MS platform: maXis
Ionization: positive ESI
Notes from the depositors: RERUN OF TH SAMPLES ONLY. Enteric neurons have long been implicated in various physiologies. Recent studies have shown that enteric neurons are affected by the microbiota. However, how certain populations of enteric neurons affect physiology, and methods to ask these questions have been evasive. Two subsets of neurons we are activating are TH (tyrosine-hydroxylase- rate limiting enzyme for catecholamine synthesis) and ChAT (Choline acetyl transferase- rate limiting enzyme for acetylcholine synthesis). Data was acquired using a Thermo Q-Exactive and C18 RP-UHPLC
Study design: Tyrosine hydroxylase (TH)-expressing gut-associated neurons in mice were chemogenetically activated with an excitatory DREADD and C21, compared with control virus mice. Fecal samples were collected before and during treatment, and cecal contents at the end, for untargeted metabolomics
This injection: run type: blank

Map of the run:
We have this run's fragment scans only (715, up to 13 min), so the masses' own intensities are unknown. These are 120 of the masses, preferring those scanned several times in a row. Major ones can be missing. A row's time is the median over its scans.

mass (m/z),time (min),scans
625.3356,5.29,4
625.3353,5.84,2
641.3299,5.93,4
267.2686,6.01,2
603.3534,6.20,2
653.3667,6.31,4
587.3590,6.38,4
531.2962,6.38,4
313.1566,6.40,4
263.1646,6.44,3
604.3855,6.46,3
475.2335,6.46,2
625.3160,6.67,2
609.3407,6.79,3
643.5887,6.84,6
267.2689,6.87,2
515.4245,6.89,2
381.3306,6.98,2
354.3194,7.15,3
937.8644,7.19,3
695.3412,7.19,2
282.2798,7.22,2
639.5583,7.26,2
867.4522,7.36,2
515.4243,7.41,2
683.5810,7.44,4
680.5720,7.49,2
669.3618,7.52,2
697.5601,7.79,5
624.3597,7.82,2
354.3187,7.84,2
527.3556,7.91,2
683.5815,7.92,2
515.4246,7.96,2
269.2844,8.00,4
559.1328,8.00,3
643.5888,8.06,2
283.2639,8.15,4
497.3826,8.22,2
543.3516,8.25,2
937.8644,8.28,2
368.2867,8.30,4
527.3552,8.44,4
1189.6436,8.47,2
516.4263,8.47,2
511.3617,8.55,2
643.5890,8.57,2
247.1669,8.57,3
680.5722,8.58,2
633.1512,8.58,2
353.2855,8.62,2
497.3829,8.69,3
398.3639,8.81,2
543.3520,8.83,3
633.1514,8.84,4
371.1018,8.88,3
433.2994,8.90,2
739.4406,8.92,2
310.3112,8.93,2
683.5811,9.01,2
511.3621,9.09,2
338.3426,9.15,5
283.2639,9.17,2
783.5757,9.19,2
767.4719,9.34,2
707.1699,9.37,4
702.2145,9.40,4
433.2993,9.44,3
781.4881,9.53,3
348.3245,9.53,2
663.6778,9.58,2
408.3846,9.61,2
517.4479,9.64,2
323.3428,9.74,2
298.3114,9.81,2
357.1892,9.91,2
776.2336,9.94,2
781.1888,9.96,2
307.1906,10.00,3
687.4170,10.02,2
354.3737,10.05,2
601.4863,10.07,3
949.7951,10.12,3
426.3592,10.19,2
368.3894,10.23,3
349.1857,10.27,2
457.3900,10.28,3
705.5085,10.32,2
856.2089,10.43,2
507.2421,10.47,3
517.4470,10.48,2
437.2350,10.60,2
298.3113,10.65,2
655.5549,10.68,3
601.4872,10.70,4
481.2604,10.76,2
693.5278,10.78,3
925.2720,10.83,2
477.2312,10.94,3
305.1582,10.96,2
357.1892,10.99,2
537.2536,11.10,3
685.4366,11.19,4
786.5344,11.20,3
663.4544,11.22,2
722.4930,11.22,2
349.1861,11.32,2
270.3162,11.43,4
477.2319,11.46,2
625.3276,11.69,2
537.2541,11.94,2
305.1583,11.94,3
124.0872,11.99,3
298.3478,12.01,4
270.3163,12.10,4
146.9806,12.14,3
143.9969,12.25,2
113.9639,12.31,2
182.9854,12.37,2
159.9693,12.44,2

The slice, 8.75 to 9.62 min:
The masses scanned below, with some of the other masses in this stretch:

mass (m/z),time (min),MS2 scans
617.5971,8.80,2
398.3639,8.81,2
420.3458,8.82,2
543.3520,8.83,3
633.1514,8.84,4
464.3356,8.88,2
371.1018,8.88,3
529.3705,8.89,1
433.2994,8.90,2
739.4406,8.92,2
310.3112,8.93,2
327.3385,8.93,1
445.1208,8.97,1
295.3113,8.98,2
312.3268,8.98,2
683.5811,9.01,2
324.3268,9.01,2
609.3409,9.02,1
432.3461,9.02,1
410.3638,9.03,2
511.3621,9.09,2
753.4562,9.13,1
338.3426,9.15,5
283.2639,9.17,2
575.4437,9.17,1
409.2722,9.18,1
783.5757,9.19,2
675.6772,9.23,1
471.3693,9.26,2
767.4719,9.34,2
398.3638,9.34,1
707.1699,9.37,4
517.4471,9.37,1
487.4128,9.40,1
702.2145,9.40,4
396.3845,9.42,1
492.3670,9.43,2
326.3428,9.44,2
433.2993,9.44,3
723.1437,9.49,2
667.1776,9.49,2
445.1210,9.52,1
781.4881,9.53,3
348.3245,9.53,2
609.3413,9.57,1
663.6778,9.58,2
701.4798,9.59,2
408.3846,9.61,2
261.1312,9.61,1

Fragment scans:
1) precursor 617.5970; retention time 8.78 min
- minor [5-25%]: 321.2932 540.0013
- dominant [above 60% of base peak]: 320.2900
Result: The ion is C38H78N2NaO2+. Estimated probability 0.94.

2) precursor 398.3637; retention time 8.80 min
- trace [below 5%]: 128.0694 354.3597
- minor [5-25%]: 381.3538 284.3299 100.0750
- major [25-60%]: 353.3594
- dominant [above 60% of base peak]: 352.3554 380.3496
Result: Assigned product ions: 380.3496 C24H46NO2+, 352.3554 C23H46NO+, 284.3299 C19H42N+, 100.0750 C5H10NO+. Likely formula C24H47NO3 ([M+H]+, ion C24H48NO3+). Estimated probability 0.97.
Structure candidates for C24H47NO3 [M+H]+, most likely first: CCCCCCCCCCCCCCCCCCN(C)C(=O)CCCC(=O)O (in silico) (23%) | none of these (77%)

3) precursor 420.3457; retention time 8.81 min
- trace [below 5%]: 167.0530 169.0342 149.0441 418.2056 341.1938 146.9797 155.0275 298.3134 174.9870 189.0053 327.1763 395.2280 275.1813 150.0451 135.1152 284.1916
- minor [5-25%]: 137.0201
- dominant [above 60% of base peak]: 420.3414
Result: Elutes with scan 2, and the two masses fit one molecule, C24H47NO3, as [M+H]+ there and [M+Na]+ here. That would make the ion C24H47NNaO3+.

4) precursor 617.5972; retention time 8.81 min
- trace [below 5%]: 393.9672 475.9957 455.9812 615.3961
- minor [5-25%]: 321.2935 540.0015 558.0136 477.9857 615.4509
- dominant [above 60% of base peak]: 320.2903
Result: The ion is C38H78N2NaO2+. A better scan would help confirm this. Estimated probability 0.92.

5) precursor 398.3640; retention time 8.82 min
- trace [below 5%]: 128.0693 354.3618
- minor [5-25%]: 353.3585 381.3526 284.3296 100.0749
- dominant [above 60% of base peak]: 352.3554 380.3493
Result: Fragments: 380.3493 C24H46NO2+, 352.3554 C23H46NO+. Likely formula C24H47NO3 ([M+H]+, ion C24H48NO3+). Estimated probability 0.97. Likely class: Fatty Acyls.
Structure candidates for C24H47NO3 [M+H]+, most likely first: CCCCCCCCCCCCCCCCCCN(C)C(=O)CCCC(=O)O (in silico) (23%) | none of these (77%)

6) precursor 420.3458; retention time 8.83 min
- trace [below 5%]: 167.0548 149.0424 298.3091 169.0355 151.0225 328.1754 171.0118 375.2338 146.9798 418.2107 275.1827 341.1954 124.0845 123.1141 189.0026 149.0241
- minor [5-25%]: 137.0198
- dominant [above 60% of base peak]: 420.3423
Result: Elutes with scan 2, and the two masses fit one molecule, C24H47NO3, as [M+H]+ there and [M+Na]+ here. So this ion is probably C24H47NNaO3+.

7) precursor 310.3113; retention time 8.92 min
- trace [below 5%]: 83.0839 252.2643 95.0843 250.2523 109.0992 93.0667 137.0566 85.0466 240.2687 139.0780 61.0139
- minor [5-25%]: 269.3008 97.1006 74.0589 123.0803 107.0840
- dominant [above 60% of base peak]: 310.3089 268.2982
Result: Neutral losses: C2H2O to 268.2982. Fragments: 268.2982 C18H38N+, 97.1006 C7H13+. Best ion formula, uncertain: C20H40NO+. Estimated probability 0.68.

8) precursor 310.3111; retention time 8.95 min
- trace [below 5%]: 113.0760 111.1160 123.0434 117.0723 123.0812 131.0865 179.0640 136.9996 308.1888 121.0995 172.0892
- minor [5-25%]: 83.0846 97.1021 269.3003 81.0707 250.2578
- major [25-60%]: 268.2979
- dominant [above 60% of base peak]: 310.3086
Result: Neutral losses: C2H2O to 268.2979. Fragment formulas: 268.2979 C18H38N+, 123.0812 C8H11O+, 111.1160 C8H15+, 97.1021 C7H13+, 83.0846 C6H11+, 81.0707 C6H9+. Best ion formula, uncertain: C20H40NO+. Estimated probability 0.78.

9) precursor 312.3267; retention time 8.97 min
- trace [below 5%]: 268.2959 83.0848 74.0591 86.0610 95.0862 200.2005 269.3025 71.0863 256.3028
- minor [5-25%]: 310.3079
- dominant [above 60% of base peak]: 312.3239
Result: Best ion formula, uncertain: C20H42NO+. A better scan would help confirm this.

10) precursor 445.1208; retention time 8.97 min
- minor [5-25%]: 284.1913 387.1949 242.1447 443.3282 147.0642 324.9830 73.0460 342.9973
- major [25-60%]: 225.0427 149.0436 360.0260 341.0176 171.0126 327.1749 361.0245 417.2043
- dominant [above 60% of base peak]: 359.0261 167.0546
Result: Reads as siloxane background ion. Estimated probability 0.95.

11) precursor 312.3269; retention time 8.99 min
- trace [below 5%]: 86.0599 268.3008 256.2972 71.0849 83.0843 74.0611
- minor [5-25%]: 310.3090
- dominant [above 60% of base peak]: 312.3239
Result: Assigned product ions: 268.3008 C18H38N+, 86.0599 C4H8NO+. Best ion formula, uncertain: C20H42NO+.

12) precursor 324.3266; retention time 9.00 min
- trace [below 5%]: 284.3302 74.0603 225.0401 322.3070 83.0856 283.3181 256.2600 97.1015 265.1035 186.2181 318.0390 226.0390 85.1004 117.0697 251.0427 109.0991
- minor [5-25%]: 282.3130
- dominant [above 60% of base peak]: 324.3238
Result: Neutral losses: C2H2O to 282.3130. Assigned product ions: 282.3130 C19H40N+, 256.2600 C16H34NO+, 83.0856 C6H11+, 74.0603 C3H8NO+. Best ion formula, uncertain: C21H42NO+. Estimated probability 0.68.

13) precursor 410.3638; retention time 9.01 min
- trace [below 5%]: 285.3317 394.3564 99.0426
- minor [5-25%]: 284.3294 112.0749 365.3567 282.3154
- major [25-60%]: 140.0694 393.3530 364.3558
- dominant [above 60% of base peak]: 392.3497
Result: Assigned product ions: 392.3497 C25H46NO2+, 364.3558 C24H46NO+, 284.3294 C19H42N+, 282.3154 C19H40N+, 140.0694 C7H10NO2+, 112.0749 C6H10NO+. Likely formula C25H47NO3 ([M+H]+, ion C25H48NO3+). Estimated probability 0.98. Likely class: Fatty Acyls.

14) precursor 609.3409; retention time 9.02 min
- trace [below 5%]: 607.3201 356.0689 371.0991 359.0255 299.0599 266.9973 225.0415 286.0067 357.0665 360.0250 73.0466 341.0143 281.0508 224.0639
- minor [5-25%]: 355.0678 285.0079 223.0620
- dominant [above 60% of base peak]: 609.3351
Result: Reads as siloxane background ion. Estimated probability 0.95.

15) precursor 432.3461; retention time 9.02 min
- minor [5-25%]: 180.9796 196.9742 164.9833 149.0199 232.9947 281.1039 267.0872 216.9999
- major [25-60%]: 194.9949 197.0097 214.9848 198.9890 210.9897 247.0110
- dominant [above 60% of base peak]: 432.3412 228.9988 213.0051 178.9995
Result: Elutes with scan 13, and together they fit one molecule, C25H47NO3, as [M+H]+ there and [M+Na]+ here. The ion is then C25H47NNaO3+.

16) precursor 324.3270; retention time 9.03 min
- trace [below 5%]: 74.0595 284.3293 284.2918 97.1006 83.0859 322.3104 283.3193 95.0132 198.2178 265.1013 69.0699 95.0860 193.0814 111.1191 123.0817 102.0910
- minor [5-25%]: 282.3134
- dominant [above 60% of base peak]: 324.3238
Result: Neutral losses: C2H2O to 282.3134. Fragments: 282.3134 C19H40N+, 74.0595 C3H8NO+. Best ion formula, uncertain: C21H42NO+. Estimated probability 0.81.

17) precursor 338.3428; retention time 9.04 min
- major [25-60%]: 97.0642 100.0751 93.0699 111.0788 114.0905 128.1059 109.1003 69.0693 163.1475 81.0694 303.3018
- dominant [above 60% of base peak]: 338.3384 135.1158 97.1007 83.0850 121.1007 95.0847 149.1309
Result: Neutral losses: H2O + NH3 to 303.3018. Assigned product ions: 149.1309 C11H17+, 135.1158 C10H15+, 121.1007 C9H13+, 97.1007 C7H13+, 95.0847 C7H11+, 83.0850 C6H11+. A weak lead: FA 22:1 amide, C22H43NO, [M+H]+. Estimated probability 0.50.

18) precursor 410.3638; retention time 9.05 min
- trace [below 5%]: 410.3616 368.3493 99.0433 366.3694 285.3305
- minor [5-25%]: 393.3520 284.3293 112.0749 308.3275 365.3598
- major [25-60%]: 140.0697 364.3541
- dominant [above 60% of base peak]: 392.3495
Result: Fragments: 392.3495 C25H46NO2+, 364.3541 C24H46NO+, 284.3293 C19H42N+, 140.0697 C7H10NO2+. Likely formula C25H47NO3 ([M+H]+, ion C25H48NO3+). Estimated probability 0.97.

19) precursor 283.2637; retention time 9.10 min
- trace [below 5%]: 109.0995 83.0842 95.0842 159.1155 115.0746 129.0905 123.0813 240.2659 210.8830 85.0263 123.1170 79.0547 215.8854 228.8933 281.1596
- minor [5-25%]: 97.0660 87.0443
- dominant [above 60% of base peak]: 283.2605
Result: Peaks explained: 115.0746 C6H11O2+, 109.0995 C8H13+, 97.0660 C6H9O+, 95.0842 C7H11+, 87.0443 C4H7O2+, 83.0842 C6H11+. The ion is C18H35O2+. Estimated probability 0.93.
Structure candidates, most likely first: methyl 9-hydroxyheptadecanoate, CCCCCCCCC(O)CCCCCCCC(=O)OC as [M+H-H2O]+ (17%) | 5-tetradecyloxolan-2-one, CCCCCCCCCCCCCCC1CCC(=O)O1 as [M+H]+ (8%) | none of these (75%)

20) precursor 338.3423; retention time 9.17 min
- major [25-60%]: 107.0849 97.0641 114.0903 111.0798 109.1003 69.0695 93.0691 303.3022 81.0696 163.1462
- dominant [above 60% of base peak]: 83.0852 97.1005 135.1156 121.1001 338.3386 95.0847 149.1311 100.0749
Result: Neutral losses: H2O + NH3 to 303.3022. Fragments: 135.1156 C10H15+, 97.1005 C7H13+, 83.0852 C6H11+. A weak lead: FA 22:1 amide, C22H43NO, [M+H]+. Estimated probability 0.50.

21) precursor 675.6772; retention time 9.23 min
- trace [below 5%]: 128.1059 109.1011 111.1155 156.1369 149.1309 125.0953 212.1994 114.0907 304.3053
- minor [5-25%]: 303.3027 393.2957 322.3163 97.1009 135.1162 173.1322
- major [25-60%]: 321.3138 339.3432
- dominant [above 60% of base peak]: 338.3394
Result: Appears at about the same time as scan 17, and the two masses fit one molecule, C22H43NO, as [M+H]+ there and [2M+H]+ here. That would make the ion C44H87N2O2+.

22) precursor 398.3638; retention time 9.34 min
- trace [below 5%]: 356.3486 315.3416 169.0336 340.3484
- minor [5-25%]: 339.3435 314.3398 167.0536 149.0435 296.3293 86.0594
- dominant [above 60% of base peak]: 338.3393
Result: Assigned product ions: 338.3393 C22H44NO+, 314.3398 C20H44NO+, 296.3293 C20H42N+, 86.0594 C4H8NO+. The ion is C24H48NO3+. Estimated probability 0.92.

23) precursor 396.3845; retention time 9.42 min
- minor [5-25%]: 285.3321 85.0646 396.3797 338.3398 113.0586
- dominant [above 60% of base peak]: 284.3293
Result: Likely formula C25H49NO2 ([M+H]+, ion C25H50NO2+). Estimated probability 0.94.
Structure candidates for C25H49NO2 [M+H]+, most likely first: CCCCCCCCCCCCCCCCCCCNC(=O)CCCC(C)=O (in silico) (16%) | none of these (84%)

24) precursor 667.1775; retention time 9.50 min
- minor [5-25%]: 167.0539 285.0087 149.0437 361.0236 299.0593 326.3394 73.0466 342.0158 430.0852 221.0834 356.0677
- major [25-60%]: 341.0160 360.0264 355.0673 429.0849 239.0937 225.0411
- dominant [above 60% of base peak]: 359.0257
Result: Reads as siloxane background ion. Estimated probability 0.95.

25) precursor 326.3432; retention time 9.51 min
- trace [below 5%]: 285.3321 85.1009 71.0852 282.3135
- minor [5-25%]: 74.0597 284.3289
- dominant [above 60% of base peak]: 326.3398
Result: Assigned ions: 284.3289 C19H42N+, 85.1009 C6H13+, 74.0597 C3H8NO+, 71.0852 C5H11+. Likely formula C21H43NO ([M+H]+, ion C21H44NO+). Estimated probability 0.89.
Structure candidates for C21H43NO [M+H]+, most likely first: N-methyl-N-octadecylacetamide, CCCCCCCCCCCCCCCCCCN(C)C(C)=O (48%) | none of these (52%)

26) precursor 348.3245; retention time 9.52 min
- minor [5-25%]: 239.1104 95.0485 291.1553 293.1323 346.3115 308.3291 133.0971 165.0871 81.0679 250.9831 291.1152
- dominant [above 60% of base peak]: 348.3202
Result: The ion is C21H43NNaO+. This ion alone may not settle the call.

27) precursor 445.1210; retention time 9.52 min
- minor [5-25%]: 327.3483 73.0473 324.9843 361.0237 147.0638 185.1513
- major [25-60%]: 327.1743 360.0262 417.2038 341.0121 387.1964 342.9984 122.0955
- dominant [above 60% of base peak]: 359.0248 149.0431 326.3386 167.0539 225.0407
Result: Reads as siloxane background ion. Estimated probability 0.95.

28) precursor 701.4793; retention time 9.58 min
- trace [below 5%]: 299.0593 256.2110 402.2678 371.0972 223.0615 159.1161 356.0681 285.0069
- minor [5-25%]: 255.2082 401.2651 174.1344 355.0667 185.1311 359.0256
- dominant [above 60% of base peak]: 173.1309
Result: Peaks explained: 255.2082 C19H27+, 173.1309 C13H17+. Likely formula C45H64O6 ([M+H]+, ion C45H65O6+). Estimated probability 0.80.
Structure candidates for C45H64O6 [M+H]+, most likely first: CC(C)c1ccc2c(c1)CCC1C(C)(C(=O)OCC(CO)(CO)COC(=O)C3(C)CCCC4(C)c5ccc(C(C)C)cc5CCC34)CCCC21C (49%) | CC(C)c1ccc2c(c1)CCC1CC(C)(C(=O)OCC(CO)(CO)COC(=O)C3(C)CCC4(C)c5ccc(C(C)C)cc5CCC4C3)CCC21C (8%) | CC(C)c1ccc2c(c1)CCC1C(C)C(C(=O)OCC(CO)(CO)COC(=O)C3(C)CCCC4(C)c5ccc(C(C)C)cc5CCC34)CCC21C (4%) | none of these (39%)

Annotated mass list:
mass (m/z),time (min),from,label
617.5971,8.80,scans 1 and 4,C38H78N2NaO2+
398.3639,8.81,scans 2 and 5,probably C24H47NO3 [M+H]+
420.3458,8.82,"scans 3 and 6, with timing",probably [M+Na]+ of the molecule that gives 398.3639 (C24H47NO3)
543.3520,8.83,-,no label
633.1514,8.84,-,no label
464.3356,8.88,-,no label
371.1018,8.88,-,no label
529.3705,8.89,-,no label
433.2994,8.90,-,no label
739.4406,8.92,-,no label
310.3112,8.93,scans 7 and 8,tentatively C20H40NO+
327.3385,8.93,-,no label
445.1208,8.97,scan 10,probably a siloxane background ion
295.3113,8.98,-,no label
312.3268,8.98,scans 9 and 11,tentatively C20H42NO+
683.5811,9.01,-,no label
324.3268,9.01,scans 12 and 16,tentatively C21H42NO+
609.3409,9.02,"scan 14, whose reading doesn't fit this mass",no label
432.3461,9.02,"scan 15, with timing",probably [M+Na]+ of the molecule that gives 410.3638 (C25H47NO3)
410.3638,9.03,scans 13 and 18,probably C25H47NO3 [M+H]+
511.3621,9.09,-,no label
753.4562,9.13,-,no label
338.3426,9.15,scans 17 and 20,"tentatively FA 22:1 amide, C22H43NO [M+H]+, usually a lab contaminant"
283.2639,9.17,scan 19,C18H35O2+
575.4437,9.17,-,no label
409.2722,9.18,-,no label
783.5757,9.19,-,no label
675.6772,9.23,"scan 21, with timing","probably [2M+H]+ of the molecule that gives 338.3426 (tentatively FA 22:1 amide), usually a lab contaminant"
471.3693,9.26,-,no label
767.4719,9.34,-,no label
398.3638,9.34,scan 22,C24H48NO3+
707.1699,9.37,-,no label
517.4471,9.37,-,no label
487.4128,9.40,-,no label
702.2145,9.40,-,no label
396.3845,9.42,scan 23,probably C25H49NO2 [M+H]+
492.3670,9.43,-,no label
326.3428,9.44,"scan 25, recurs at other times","probably C21H43NO [M+H]+ (perhaps background, or a peak's tail)"
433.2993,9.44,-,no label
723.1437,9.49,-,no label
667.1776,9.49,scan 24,probably a siloxane background ion
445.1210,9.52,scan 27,probably a siloxane background ion
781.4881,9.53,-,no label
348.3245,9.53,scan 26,probably C21H43NNaO+
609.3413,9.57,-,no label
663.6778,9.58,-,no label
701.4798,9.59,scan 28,probably C45H64O6 [M+H]+
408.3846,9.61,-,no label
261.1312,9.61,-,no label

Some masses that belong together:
- At 8.81 min, 2 masses probably come from one molecule, C24H47NO3: 398.3639 [M+H]+ and 420.3458 [M+Na]+.
- At 9.03 min, 2 masses probably come from one molecule, C25H47NO3: 410.3638 [M+H]+ and 432.3461 [M+Na]+.
- At 9.15 min, 2 masses probably come from one molecule, tentatively FA 22:1 amide (C22H43NO), usually a lab contaminant: 338.3426 [M+H]+ and 675.6772 [2M+H]+.